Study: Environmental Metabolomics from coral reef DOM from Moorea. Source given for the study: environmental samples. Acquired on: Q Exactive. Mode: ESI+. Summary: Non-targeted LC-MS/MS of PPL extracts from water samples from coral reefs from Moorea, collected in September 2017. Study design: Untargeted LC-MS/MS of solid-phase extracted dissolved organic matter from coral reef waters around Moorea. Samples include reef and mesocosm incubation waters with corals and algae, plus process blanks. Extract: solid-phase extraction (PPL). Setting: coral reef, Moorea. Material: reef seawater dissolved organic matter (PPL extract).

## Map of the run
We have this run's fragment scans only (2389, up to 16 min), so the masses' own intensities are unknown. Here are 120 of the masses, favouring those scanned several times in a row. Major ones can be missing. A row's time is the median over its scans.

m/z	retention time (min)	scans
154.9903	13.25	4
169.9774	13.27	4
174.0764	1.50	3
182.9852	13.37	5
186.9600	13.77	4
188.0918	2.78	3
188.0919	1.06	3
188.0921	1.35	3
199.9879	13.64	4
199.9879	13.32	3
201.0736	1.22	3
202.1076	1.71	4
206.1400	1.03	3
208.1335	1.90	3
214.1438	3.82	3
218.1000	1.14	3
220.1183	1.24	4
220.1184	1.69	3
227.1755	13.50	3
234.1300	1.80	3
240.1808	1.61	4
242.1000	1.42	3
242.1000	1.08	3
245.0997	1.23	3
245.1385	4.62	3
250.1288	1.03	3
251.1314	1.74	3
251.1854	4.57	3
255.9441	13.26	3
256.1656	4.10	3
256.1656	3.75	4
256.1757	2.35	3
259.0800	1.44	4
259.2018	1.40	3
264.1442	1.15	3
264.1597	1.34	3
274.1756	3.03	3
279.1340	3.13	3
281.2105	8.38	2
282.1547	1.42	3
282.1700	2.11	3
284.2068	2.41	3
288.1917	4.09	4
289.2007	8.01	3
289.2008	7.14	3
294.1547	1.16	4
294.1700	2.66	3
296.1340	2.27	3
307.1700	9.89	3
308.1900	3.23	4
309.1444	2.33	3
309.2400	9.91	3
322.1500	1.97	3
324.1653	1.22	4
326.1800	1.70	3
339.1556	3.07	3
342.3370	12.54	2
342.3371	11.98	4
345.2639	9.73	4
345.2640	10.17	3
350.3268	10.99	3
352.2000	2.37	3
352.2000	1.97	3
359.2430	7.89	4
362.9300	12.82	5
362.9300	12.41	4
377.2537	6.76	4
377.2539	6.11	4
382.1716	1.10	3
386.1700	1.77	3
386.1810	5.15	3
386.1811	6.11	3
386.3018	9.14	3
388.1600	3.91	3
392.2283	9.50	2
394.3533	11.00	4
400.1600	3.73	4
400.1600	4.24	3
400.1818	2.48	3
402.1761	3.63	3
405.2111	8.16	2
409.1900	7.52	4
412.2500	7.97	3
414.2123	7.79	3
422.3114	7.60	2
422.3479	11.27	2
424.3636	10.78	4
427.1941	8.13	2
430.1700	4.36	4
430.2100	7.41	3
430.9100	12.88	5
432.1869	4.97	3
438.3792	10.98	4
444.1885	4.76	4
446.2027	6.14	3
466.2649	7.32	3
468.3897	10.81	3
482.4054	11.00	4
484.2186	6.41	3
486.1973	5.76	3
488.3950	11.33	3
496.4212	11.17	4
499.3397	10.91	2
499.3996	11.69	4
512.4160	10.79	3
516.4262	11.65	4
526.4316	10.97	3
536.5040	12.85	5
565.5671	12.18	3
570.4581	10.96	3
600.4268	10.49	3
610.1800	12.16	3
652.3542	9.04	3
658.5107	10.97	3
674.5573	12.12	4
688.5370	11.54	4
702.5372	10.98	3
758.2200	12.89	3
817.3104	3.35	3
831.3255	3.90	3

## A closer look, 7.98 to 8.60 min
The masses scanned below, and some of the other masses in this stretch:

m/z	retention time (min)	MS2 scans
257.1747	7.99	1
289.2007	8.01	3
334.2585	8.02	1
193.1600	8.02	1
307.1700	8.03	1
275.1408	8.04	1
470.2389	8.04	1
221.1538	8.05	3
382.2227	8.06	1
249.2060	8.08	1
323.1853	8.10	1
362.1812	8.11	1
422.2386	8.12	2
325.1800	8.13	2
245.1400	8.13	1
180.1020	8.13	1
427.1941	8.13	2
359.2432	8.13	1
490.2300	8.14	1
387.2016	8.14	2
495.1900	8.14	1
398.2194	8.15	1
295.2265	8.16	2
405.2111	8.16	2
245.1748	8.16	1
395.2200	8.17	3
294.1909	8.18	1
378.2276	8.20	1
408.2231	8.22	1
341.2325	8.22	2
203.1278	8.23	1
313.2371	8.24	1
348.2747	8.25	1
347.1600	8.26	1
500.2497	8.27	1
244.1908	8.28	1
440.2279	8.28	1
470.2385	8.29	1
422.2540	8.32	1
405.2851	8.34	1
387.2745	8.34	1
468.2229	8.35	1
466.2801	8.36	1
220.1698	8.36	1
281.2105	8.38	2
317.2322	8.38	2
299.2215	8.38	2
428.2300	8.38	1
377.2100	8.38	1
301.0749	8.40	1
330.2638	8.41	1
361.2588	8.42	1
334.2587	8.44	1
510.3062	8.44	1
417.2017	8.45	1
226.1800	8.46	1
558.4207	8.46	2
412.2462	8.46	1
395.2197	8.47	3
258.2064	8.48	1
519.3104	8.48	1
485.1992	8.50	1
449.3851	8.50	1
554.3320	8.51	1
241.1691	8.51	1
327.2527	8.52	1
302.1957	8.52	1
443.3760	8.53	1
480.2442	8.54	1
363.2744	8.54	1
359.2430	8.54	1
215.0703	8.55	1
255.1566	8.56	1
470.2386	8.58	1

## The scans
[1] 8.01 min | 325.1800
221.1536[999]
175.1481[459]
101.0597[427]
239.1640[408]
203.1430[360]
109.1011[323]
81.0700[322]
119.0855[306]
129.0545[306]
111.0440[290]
Tentative composition C21H25O3+. A better scan would help confirm this.
Annotated peaks: 81.0700: C6H9+ | 101.0597: C5H9O2+ | 109.1011: C8H13+ | 111.0440: C6H7O2+ | 119.0855: C9H11+ | 129.0545: C6H9O3+ | 175.1481: C13H19+ | 203.1430: C14H19O+ | 221.1536: C14H21O2+

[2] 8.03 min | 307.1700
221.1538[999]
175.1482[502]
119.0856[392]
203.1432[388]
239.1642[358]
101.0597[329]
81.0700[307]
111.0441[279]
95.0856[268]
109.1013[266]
Tentative formulas, best first: C21H23O2+, score 0.36. By mass alone: 119.0856 C9H11+, 111.0441 C6H7O2+, 109.1013 C8H13+, 101.0597 C5H9O2+, 95.0856 C7H11+, 81.0700 C6H9+.

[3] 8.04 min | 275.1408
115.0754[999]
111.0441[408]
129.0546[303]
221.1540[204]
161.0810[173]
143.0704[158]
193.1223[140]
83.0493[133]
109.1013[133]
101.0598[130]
Tentative formulas, best first: C13H24O4P+, score 0.09. By mass alone: 143.0704 C7H11O3+, 129.0546 C6H9O3+, 115.0754 C6H11O2+, 111.0441 C6H7O2+, 109.1013 C8H13+, 101.0598 C5H9O2+, 83.0493 C5H7O+.

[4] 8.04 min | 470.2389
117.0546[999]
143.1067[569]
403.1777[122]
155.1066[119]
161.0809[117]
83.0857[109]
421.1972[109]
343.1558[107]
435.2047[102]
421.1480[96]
Tentative composition C23H36NO9+.
Annotated peaks: 83.0857: C6H11+ | 117.0546: C5H9O3+ | 143.1067: C8H15O2+ | 155.1066: C9H15O2+ | 161.0809: C7H13O4+

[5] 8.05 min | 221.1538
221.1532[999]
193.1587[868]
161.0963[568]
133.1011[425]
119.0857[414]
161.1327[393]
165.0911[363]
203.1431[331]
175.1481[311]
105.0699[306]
Composition C14H21O2+; not identified further.
Annotated peaks: 105.0699: C8H9+ | 119.0857: C9H11+ | 133.1011: C10H13+ (C4H8O2 lost) | 161.0963: C11H13O+ (C3H8O lost) | 161.1327: C12H17+ (C2H4O2 lost) | 165.0911: C10H13O2+ (C4H8 lost) | 175.1481: C13H19+ (CH2O2 lost) | 193.1587: C13H21O+ (CO lost) | 203.1431: C14H19O+ (H2O lost) | 221.1532: C14H21O2+ precursor

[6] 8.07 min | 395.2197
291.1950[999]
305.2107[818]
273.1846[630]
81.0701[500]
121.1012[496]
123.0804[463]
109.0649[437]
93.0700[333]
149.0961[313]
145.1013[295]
Tentative formulas, best first: C23H32NaO4+, score 0.12. By mass alone: 149.0961 C10H13O+, 145.1013 C11H13+, 123.0804 C8H11O+, 121.1012 C9H13+, 109.0649 C7H9O+, 93.0700 C7H9+, 81.0701 C6H9+.

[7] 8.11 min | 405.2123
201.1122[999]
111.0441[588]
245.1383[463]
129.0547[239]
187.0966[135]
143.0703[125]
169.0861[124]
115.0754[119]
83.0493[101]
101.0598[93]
C19H33O9+; most likely C19H32O9 as [M+H]+. No structure assigned.
Annotated peaks: 83.0493: C5H7O+ | 101.0598: C5H9O2+ | 111.0441: C6H7O2+ | 115.0754: C6H11O2+ | 129.0547: C6H9O3+ | 143.0703: C7H11O3+ | 169.0861: C9H13O3+ | 187.0966: C9H15O4+ | 201.1122: C10H17O4+ | 245.1383: C12H21O5+

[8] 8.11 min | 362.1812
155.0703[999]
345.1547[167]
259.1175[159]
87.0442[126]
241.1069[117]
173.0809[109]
[M+NH4]+ of C16H24O8; a weak lead is CC1CC(=O)OC(C)CC(=O)OC(C)CC(=O)OC(C)CC(=O)O1 or something close to it.
Annotated peaks: 87.0442: C4H7O2+ | 155.0703: C8H11O3+ | 173.0809: C8H13O4+ | 241.1069: C12H17O5+ | 259.1175: C12H19O6+ | 345.1547: C16H25O8+ (NH3 lost)
Candidates for C16H24O8 [M+NH4]+, with the chance of each: 0.27 CC1CC(=O)OC(C)CC(=O)OC(C)CC(=O)OC(C)CC(=O)O1 | 0.73 not listed

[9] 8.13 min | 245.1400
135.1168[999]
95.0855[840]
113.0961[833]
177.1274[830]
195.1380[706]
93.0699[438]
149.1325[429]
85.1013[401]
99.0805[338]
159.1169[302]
By mass alone: 149.1325 C11H17+, 135.1168 C10H15+, 113.0961 C7H13O+, 99.0805 C6H11O+, 95.0855 C7H11+, 93.0699 C7H9+, 85.1013 C6H13+.

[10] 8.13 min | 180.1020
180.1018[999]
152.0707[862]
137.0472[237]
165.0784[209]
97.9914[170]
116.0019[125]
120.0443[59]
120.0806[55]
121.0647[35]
[M+H]+ of C10H13NO2; best candidate, uncertain: ethyl 4-(methylamino)benzoate, CCOC(=O)c1ccc(NC)cc1. Class: Benzene and substituted derivatives.
Annotated peaks: 120.0443: C7H6NO+ (C3H8O lost) | 120.0806: C8H10N+ (C2H4O2 lost) | 121.0647: C8H9O+ (C2H5NO lost) | 137.0472: C7H7NO2+• | 152.0707: C8H10NO2+ (C2H4 lost) | 165.0784: C9H11NO2+• | 180.1018: C10H14NO2+ precursor
Candidates for C10H13NO2 [M+H]+, with the chance of each: 0.52 ethyl 4-(methylamino)benzoate, CCOC(=O)c1ccc(NC)cc1 | 0.48 not listed

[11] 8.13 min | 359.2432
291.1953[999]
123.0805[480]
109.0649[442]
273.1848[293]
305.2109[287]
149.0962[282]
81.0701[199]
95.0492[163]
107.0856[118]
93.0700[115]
C19H35O6+; most likely C19H34O6 as [M+H]+. No structure assigned. Class: Fatty Acyls.
Annotated peaks: 81.0701: C6H9+ | 93.0700: C7H9+ | 95.0492: C6H7O+ | 107.0856: C8H11+ | 109.0649: C7H9O+ | 123.0805: C8H11O+ | 149.0962: C10H13O+ | 273.1848: C18H25O2+ | 291.1953: C18H27O3+ | 305.2109: C19H29O3+ (3 H2O lost)

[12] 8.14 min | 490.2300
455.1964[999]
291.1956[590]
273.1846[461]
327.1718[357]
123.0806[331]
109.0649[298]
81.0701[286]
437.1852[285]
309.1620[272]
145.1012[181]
By mass alone: 145.1012 C11H13+, 123.0806 C8H11O+, 109.0649 C7H9O+, 81.0701 C6H9+.

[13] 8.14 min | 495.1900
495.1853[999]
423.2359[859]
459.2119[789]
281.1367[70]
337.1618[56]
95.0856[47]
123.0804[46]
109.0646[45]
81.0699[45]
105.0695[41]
By mass alone: 123.0804 C8H11O+, 109.0646 C7H9O+, 95.0856 C7H11+, 81.0699 C6H9+.

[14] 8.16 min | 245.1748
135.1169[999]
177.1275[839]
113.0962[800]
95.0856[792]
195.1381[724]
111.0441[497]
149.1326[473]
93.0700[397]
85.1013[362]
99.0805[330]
C13H25O4+; most likely C13H24O4 as [M+H]+. No structure assigned.
Annotated peaks: 85.1013: C6H13+ | 93.0700: C7H9+ | 95.0856: C7H11+ | 99.0805: C6H11O+ | 111.0441: C6H7O2+ | 113.0962: C7H13O+ | 135.1169: C10H15+ | 149.1326: C11H17+ | 177.1275: C12H17O+ | 195.1381: C12H19O2+

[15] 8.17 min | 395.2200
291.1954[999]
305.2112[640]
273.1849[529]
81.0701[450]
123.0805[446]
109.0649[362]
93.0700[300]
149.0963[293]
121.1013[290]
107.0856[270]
Tentative composition C19H36ClO6+. Another ion of the same compound would help confirm this.
Annotated peaks: 81.0701: C6H9+ | 93.0700: C7H9+ | 107.0856: C8H11+ | 109.0649: C7H9O+ | 121.1013: C9H13+ | 123.0805: C8H11O+ | 149.0963: C10H13O+ | 273.1849: C18H25O2+ | 291.1954: C18H27O3+ | 305.2112: C19H29O3+

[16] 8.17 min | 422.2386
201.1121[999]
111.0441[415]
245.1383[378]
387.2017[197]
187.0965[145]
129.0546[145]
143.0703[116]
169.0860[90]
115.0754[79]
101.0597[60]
Comes out with scan 7, and together they fit one molecule, C19H32O9, as [M+H]+ there and [M+NH4]+ here. The ion is then C19H36NO9+.
Annotated peaks: 101.0597: C5H9O2+ | 111.0441: C6H7O2+ | 115.0754: C6H11O2+ | 129.0546: C6H9O3+ | 143.0703: C7H11O3+ | 169.0860: C9H13O3+ | 187.0965: C9H15O4+ | 201.1121: C10H17O4+ | 245.1383: C12H21O5+ | 387.2017: C19H31O8+ (H2O + NH3 lost)

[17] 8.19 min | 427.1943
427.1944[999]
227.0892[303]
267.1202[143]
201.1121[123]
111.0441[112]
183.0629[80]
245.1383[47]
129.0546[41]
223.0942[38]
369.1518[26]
Elutes with scan 7, and the two masses fit one molecule, C19H32O9, as [M+H]+ there and [M+Na]+ here. So this ion is probably C19H32NaO9+.
Annotated peaks: 111.0441: C6H7O2+ | 129.0546: C6H9O3+ | 183.0629: C7H12NaO4+ | 201.1121: C10H17O4+ | 223.0942: C10H16NaO4+ | 227.0892: C9H16NaO5+ | 245.1383: C12H21O5+ | 267.1202: C12H20NaO5+ | 369.1518: C16H26NaO8+ (C3H6O lost) | 427.1944: C19H32NaO9+ precursor

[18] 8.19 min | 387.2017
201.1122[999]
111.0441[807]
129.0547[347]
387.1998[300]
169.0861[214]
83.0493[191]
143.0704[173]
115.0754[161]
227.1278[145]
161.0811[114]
Elutes with scan 7, and the two masses fit one molecule, C19H32O9, as [M+H]+ there and [M+H-H2O]+ here. The ion is then C19H31O8+.
Annotated peaks: 83.0493: C5H7O+ | 111.0441: C6H7O2+ | 115.0754: C6H11O2+ | 129.0547: C6H9O3+ | 143.0704: C7H11O3+ | 161.0811: C7H13O4+ | 169.0861: C9H13O3+ | 201.1122: C10H17O4+ | 227.1278: C12H19O4+ | 387.1998: C19H31O8+ precursor

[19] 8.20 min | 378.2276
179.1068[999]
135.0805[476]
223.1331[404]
[M+NH4]+ of C21H28O5, probably CC(C)(c1ccc(OCCO)cc1)c1ccc(OCCOCCO)cc1. Class: Benzene and substituted derivatives.
Annotated peaks: 135.0805: C9H11O+ | 179.1068: C11H15O2+ (piece *C(C)(C)c1ccc(OCCO)cc1) | 223.1331: C13H19O3+ (piece *C(C)(C)c1ccc(OCCOCCO)cc1)
Candidates for C21H28O5 [M+NH4]+, with the chance of each: 0.81 CC(C)(c1ccc(OCCO)cc1)c1ccc(OCCOCCO)cc1 | 0.19 not listed

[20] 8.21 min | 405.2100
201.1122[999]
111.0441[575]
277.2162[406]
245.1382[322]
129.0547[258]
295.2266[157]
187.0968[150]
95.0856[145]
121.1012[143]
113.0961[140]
Tentative formulas, best first: C23H33O4S+, score 0.73. Under C23H33O4S+: assigned product ions: 277.2162 C18H29O2+, 201.1122 C10H17O4+, 187.0968 C9H15O4+, 129.0547 C6H9O3+, 121.1012 C9H13+, 113.0961 C7H13O+, 111.0441 C6H7O2+, 95.0856 C7H11+.

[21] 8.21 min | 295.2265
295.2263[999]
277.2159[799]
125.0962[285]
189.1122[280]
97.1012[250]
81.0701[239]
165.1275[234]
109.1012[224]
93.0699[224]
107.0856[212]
Composition C18H31O3+; not identified further.
Annotated peaks: 81.0701: C6H9+ | 93.0699: C7H9+ | 97.1012: C7H13+ | 107.0856: C8H11+ | 109.1012: C8H13+ | 125.0962: C8H13O+ | 165.1275: C11H17O+ | 277.2159: C18H29O2+ (H2O lost) | 295.2263: C18H31O3+ precursor

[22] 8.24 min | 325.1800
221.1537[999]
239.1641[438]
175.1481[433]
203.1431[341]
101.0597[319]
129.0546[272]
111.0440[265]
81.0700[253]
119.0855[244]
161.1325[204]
Tentative composition C21H25O3+. A better scan would help confirm this.
Annotated peaks: 81.0700: C6H9+ | 101.0597: C5H9O2+ | 111.0440: C6H7O2+ | 119.0855: C9H11+ | 129.0546: C6H9O3+ | 161.1325: C12H17+ | 175.1481: C13H19+ | 203.1431: C14H19O+ | 221.1537: C14H21O2+

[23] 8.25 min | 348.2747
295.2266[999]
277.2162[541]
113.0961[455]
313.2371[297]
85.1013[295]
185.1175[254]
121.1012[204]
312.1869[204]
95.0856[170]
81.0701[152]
Tentatively the lipid FA 18:1;O3 (C18H34O5, [M+NH4]+).
Annotated peaks: 81.0701: C6H9+ | 85.1013: C6H13+ | 95.0856: C7H11+ | 113.0961: C7H13O+ | 121.1012: C9H13+ | 185.1175: C10H17O3+ | 277.2162: C18H29O2+ | 295.2266: C18H31O3+ (2 H2O + NH3 lost) | 313.2371: C18H33O4+ (H2O + NH3 lost)

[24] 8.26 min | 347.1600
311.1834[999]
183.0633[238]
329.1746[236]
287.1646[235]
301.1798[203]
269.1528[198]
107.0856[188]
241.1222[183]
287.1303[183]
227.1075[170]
Likely metal adduct ion.

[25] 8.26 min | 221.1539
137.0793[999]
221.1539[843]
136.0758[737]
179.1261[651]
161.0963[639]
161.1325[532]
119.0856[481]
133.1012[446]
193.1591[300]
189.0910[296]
Composition C14H21O2+; not identified further.
Annotated peaks: 119.0856: C9H11+ | 133.1012: C10H13+ (C4H8O2 lost) | 161.0963: C11H13O+ (C3H8O lost) | 161.1325: C12H17+ (C2H4O2 lost) | 193.1591: C13H21O+ (CO lost) | 221.1539: C14H21O2+ precursor

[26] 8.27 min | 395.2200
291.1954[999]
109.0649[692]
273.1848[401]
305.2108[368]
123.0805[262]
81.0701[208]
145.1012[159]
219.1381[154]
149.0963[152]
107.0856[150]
By mass alone: 149.0963 C10H13O+, 145.1012 C11H13+, 123.0805 C8H11O+, 109.0649 C7H9O+, 107.0856 C8H11+, 81.0701 C6H9+.

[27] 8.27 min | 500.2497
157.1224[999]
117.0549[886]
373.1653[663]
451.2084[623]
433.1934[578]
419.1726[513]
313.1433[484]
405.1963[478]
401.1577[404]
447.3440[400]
Tentative composition C24H38NO10+. A better scan would help confirm this.
Annotated peaks: 117.0549: C5H9O3+ | 157.1224: C9H17O2+ | 373.1653: C21H25O6+ | 433.1934: C19H31NO10+•

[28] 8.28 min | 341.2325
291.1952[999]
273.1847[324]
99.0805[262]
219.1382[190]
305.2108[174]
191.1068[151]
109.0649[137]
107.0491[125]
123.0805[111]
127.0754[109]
C19H33O5+; most likely C19H32O5 as [M+H]+. No structure assigned.
Annotated peaks: 99.0805: C6H11O+ | 107.0491: C7H7O+ | 109.0649: C7H9O+ | 123.0805: C8H11O+ | 127.0754: C7H11O2+ | 273.1847: C18H25O2+ | 291.1952: C18H27O3+ | 305.2108: C19H29O3+ (2 H2O lost)

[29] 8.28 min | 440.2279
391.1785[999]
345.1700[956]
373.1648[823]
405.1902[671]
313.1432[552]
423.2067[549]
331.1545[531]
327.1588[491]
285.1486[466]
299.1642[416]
C22H34NO8+; most likely C22H30O8 as [M+NH4]+. No structure assigned.
Annotated peaks: 299.1642: C19H23O3+ | 313.1432: C19H21O4+ | 327.1588: C20H23O4+ | 331.1545: C19H23O5+ | 345.1700: C20H25O5+ | 373.1648: C21H25O6+ | 405.1902: C22H29O7+ (H2O + NH3 lost)

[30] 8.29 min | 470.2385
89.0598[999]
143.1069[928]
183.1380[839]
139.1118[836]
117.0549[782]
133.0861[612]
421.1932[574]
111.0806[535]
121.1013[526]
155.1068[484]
C23H36NO9+; most likely C23H32O9 as [M+NH4]+. No structure assigned.
Annotated peaks: 89.0598: C4H9O2+ | 111.0806: C7H11O+ | 117.0549: C5H9O3+ | 121.1013: C9H13+ | 133.0861: C6H13O3+ | 139.1118: C9H15O+ | 143.1069: C8H15O2+ | 155.1068: C9H15O2+ | 183.1380: C11H19O2+

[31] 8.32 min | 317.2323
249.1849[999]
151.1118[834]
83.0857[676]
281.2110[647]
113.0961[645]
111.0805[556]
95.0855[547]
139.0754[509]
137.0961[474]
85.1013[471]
C17H33O5+; most likely C17H32O5 as [M+H]+. No structure assigned.
Annotated peaks: 83.0857: C6H11+ | 85.1013: C6H13+ | 95.0855: C7H11+ | 111.0805: C7H11O+ | 113.0961: C7H13O+ | 137.0961: C9H13O+ | 139.0754: C8H11O2+ | 151.1118: C10H15O+ | 249.1849: C16H25O2+ | 281.2110: C17H29O3+ (2 H2O lost)

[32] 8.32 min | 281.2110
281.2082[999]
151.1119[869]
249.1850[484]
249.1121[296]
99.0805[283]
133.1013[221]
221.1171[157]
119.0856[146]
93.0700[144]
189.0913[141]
Elutes with scan 31, and the two masses fit one molecule, C17H32O5, as [M+H]+ there and [M+H-2H2O]+ here. Going by this scan only: Neutral losses: CH4O to 249.1850. By mass alone: 151.1119 C10H15O+, 133.1013 C10H13+, 119.0856 C9H11+, 99.0805 C6H11O+, 93.0700 C7H9+.

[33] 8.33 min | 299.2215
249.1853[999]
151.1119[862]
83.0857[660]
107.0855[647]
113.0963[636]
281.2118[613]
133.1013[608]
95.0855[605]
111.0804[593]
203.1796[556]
Appears at about the same time as scan 31, and the two masses fit one molecule, C17H32O5, as [M+H]+ there and [M+H-H2O]+ here. So this ion is probably C17H31O4+.
Annotated peaks: 83.0857: C6H11+ | 95.0855: C7H11+ | 107.0855: C8H11+ | 111.0804: C7H11O+ | 113.0963: C7H13O+ | 133.1013: C10H13+ | 151.1119: C10H15O+ | 203.1796: C15H23+ | 249.1853: C16H25O2+ | 281.2118: C17H29O3+ (H2O lost)

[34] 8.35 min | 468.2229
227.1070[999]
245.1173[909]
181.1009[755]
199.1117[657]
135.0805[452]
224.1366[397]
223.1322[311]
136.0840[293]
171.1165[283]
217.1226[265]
C23H34NO9+; most likely C23H30O9 as [M+NH4]+. No structure assigned. A better scan would help confirm this.
Annotated peaks: 135.0805: C9H11O+ | 171.1165: C13H15+ | 181.1009: C14H13+ | 199.1117: C14H15O+ | 217.1226: C14H17O2+ | 223.1322: C13H19O3+ | 227.1070: C15H15O2+ | 245.1173: C15H17O3+

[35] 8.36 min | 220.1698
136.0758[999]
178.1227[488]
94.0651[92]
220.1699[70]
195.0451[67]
[M+H]+ of C14H21NO, probably N-[2,6-di(propan-2-yl)phenyl]acetamide, CC(=O)Nc1c(C(C)C)cccc1C(C)C. Class: Benzene and substituted derivatives.
Annotated peaks: 94.0651: C6H8N+ | 136.0758: C8H10NO+ (C6H12 lost) | 178.1227: C11H16NO+ (C3H6 lost) | 220.1699: C14H22NO+ precursor
Candidates for C14H21NO [M+H]+, with the chance of each: 0.77 N-[2,6-di(propan-2-yl)phenyl]acetamide, CC(=O)Nc1c(C(C)C)cccc1C(C)C | 0.23 not listed

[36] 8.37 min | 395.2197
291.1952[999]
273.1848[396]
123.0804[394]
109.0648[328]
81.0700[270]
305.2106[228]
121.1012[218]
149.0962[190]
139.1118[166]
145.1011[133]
Tentative formulas, best first: C23H32NaO4+, score 0.12. By mass alone: 149.0962 C10H13O+, 145.1011 C11H13+, 139.1118 C9H15O+, 123.0804 C8H11O+, 121.1012 C9H13+, 109.0648 C7H9O+, 81.0700 C6H9+.

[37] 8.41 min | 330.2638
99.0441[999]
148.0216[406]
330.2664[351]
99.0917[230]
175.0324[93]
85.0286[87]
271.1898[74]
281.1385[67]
Composition C18H36NO4+; not identified further.
Annotated peaks: 85.0286: C4H5O2+ | 99.0441: C5H7O2+ | 271.1898: C15H27O4+ (C3H9N lost) | 330.2664: C18H36NO4+ precursor

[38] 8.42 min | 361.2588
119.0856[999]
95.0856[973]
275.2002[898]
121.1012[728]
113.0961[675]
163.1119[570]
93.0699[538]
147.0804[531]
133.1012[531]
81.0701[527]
C19H37O6+; most likely C19H36O6 as [M+H]+. No structure assigned. Class: Fatty Acyls.
Annotated peaks: 81.0701: C6H9+ | 93.0699: C7H9+ | 95.0856: C7H11+ | 113.0961: C7H13O+ | 119.0856: C9H11+ | 121.1012: C9H13+ | 133.1012: C10H13+ | 147.0804: C10H11O+ | 163.1119: C11H15O+ | 275.2002: C18H27O2+

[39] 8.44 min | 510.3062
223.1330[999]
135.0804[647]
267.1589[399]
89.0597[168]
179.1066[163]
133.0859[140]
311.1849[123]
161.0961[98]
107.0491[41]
C27H44NO8+; most likely C27H40O8 as [M+NH4]+. No structure assigned. Class: Benzene and substituted derivatives.
Annotated peaks: 107.0491: C7H7O+ | 135.0804: C9H11O+ | 161.0961: C11H13O+ | 179.1066: C11H15O2+ | 223.1330: C13H19O3+ | 267.1589: C15H23O4+ | 311.1849: C17H27O5+
Candidates for C27H40O8 [M+NH4]+, with the chance of each: 0.25 CC(C)(c1ccc(OCCOCCOCCO)cc1)c1ccc(OCCOCCOCCO)cc1 | 0.08 CC(C)(c1ccc(OCCOCCO)cc1)c1ccc(OCCOCCOCCOCCO)cc1 (in silico) | 0.04 CCC(c1ccc(OCCOCCOCCO)cc1)c1ccc(OCCOCCOCCO)cc1 | 0.63 not listed

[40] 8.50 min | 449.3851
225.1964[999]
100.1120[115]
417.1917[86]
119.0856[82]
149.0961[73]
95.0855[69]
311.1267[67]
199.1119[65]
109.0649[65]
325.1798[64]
Composition C26H49N4O2+; not identified further.
Annotated peaks: 95.0855: C7H11+ | 100.1120: C6H14N+ | 109.0649: C7H9O+ | 119.0856: C9H11+ | 149.0961: C10H13O+ | 199.1119: C14H15O+ | 225.1964: C13H25N2O+

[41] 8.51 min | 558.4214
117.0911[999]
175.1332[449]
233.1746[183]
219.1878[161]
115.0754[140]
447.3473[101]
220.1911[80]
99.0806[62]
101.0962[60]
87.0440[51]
[M+NH4]+ of C27H56O10; best candidate, uncertain: PPG (9), CC(O)COC(C)COC(C)COC(C)COC(C)COC(C)COC(C)COC(C)COC(C)CO. Class: Organooxygen compounds.
Annotated peaks: 87.0440: C4H7O2+ | 99.0806: C6H11O+ | 101.0962: C6H13O+ | 115.0754: C6H11O2+ | 117.0911: C6H13O2+ | 175.1332: C9H19O3+ | 233.1746: C12H25O4+
Candidates for C27H56O10 [M+NH4]+, with the chance of each: 0.64 PPG (9), CC(O)COC(C)COC(C)COC(C)COC(C)COC(C)COC(C)COC(C)COC(C)CO | 0.36 not listed

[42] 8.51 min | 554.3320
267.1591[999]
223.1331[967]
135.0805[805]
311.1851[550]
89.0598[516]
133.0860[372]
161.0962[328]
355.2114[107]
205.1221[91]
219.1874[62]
C29H48NO9+; most likely C29H44O9 as [M+NH4]+. No structure assigned. Class: Benzene and substituted derivatives.
Annotated peaks: 89.0598: C4H9O2+ | 133.0860: C6H13O3+ | 135.0805: C9H11O+ | 161.0962: C11H13O+ | 205.1221: C13H17O2+ | 223.1331: C13H19O3+ | 267.1591: C15H23O4+ | 311.1851: C17H27O5+ | 355.2114: C19H31O6+
Candidates for C29H44O9 [M+NH4]+, with the chance of each: 0.16 CC(C)(c1ccc(OCCOCCOCCO)cc1)c1ccc(OCCOCCOCCOCCO)cc1 (in silico) | 0.06 CC(C)(c1ccc(OCCOCCOCCO)cc1)c1ccc(OCCOCCOCCO)c(CCO)c1 | 0.78 not listed

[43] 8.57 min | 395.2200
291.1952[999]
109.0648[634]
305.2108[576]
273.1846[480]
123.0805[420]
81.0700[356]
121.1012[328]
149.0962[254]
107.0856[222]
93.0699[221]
By mass alone: 149.0962 C10H13O+, 123.0805 C8H11O+, 121.1012 C9H13+, 109.0648 C7H9O+, 107.0856 C8H11+, 93.0699 C7H9+, 81.0700 C6H9+.

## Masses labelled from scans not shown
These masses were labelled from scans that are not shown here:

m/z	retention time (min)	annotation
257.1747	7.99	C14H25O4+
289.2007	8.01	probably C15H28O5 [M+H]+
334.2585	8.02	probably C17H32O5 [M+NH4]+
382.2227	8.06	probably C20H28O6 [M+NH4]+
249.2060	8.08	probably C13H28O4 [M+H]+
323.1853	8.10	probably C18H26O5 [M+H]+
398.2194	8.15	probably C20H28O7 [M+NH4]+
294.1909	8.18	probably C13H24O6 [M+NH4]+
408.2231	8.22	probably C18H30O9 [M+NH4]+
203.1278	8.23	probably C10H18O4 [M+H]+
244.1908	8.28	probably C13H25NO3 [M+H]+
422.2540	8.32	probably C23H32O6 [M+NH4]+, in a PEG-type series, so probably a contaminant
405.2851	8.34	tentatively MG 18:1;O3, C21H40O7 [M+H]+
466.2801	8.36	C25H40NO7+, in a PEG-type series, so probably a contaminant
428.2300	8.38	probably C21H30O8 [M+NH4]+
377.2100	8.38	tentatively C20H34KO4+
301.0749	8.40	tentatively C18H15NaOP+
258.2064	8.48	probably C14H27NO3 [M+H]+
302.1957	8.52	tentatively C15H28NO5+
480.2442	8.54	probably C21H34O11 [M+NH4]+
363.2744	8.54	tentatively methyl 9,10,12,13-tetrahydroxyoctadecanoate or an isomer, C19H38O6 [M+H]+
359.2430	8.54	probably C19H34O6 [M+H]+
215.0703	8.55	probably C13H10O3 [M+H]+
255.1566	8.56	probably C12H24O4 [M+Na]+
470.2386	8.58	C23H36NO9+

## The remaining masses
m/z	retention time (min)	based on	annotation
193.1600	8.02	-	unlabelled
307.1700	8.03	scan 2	unlabelled
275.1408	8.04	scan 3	unlabelled
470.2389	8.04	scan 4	tentatively C23H36NO9+
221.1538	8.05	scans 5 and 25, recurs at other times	C14H21O2+ (perhaps background, or a peak's tail)
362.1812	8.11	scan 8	tentatively CC1CC(=O)OC(C)CC(=O)OC(C)CC(=O)OC(C)CC(=O)O1 or an isomer, C16H24O8 [M+NH4]+
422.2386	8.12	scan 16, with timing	probably [M+NH4]+ of the molecule that gives 405.2111 (C19H32O9)
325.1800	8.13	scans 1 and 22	tentatively C21H25O3+
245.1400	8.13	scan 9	unlabelled
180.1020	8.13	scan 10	tentatively ethyl 4-(methylamino)benzoate, C10H13NO2 [M+H]+
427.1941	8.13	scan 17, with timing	probably [M+Na]+ of the molecule that gives 405.2111 (C19H32O9)
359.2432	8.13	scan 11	probably C19H34O6 [M+H]+
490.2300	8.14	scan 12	unlabelled
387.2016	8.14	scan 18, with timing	probably [M+H-H2O]+ of the molecule that gives 405.2111 (C19H32O9)
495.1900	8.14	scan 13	unlabelled
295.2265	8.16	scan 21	C18H31O3+
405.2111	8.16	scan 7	probably C19H32O9 [M+H]+
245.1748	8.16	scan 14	probably C13H24O4 [M+H]+
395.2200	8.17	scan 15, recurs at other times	tentatively C19H36ClO6+ (perhaps background, or a peak's tail)
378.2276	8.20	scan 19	likely CC(C)(c1ccc(OCCO)cc1)c1ccc(OCCOCCO)cc1, C21H28O5 [M+NH4]+, usually a lab contaminant
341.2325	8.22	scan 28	probably C19H32O5 [M+H]+
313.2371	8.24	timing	probably [M+H-H2O]+ of the molecule that gives 348.2747 (tentatively FA 18:1;O3)
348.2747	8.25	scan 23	tentatively FA 18:1;O3, C18H34O5 [M+NH4]+
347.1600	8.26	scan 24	probably a metal adduct ion
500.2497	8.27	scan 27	tentatively C24H38NO10+
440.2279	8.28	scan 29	probably C22H30O8 [M+NH4]+
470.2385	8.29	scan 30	probably C23H32O9 [M+NH4]+
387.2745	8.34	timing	probably [M+H-H2O]+ of the molecule that gives 405.2851 (tentatively MG 18:1;O3)
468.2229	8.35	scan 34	probably C23H30O9 [M+NH4]+
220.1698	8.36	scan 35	likely N-[2,6-di(propan-2-yl)phenyl]acetamide, C14H21NO [M+H]+
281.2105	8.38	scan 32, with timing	probably [M+H-2H2O]+ of the molecule that gives 317.2322 (C17H32O5)
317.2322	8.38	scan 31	probably C17H32O5 [M+H]+
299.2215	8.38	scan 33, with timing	probably [M+H-H2O]+ of the molecule that gives 317.2322 (C17H32O5)
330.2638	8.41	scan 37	C18H36NO4+
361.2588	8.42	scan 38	probably C19H36O6 [M+H]+
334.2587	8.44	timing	probably [M+NH4]+ of the molecule that gives 317.2322 (C17H32O5)
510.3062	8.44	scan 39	probably C27H40O8 [M+NH4]+, in a PEG-type series, so probably a contaminant
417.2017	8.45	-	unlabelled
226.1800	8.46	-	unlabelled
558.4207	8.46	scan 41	tentatively PPG (9), C27H56O10 [M+NH4]+, usually a lab contaminant
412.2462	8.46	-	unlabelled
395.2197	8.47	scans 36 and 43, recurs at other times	unlabelled (perhaps background, or a peak's tail)
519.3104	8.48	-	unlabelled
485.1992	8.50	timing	probably [M+Na]+ of the molecule that gives 480.2442 (C21H34O11)
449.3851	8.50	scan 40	C26H49N4O2+
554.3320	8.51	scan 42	probably C29H44O9 [M+NH4]+, in a PEG-type series, so probably a contaminant
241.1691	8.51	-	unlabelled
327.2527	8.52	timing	probably [M+H-2H2O]+ of the molecule that gives 363.2744 (tentatively methyl 9,10,12,13-tetrahydroxyoctadecanoate or an isomer)
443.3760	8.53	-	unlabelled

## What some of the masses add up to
- At 8.16 min, 4 masses probably come from one molecule, C19H32O9: 405.2111 [M+H]+, 427.1941 [M+Na]+, 422.2386 [M+NH4]+ and 387.2016 [M+H-H2O]+.
- At 8.25 min, 2 masses probably come from one molecule, tentatively FA 18:1;O3 (C18H34O5): 348.2747 [M+NH4]+ and 313.2371 [M+H-H2O]+.
- At 8.34 min, 2 masses probably come from one molecule, tentatively MG 18:1;O3 (C21H40O7): 405.2851 [M+H]+ and 387.2745 [M+H-H2O]+.
- At 8.38 min, 4 masses probably come from one molecule, C17H32O5: 317.2322 [M+H]+, 334.2587 [M+NH4]+, 299.2215 [M+H-H2O]+ and 281.2105 [M+H-2H2O]+.
- At 8.54 min, 2 masses probably come from one molecule, C21H34O11: 480.2442 [M+NH4]+ and 485.1992 [M+Na]+.
- At 8.54 min, 2 masses probably come from one molecule, tentatively methyl 9,10,12,13-tetrahydroxyoctadecanoate or an isomer (C19H38O6): 363.2744 [M+H]+ and 327.2527 [M+H-2H2O]+.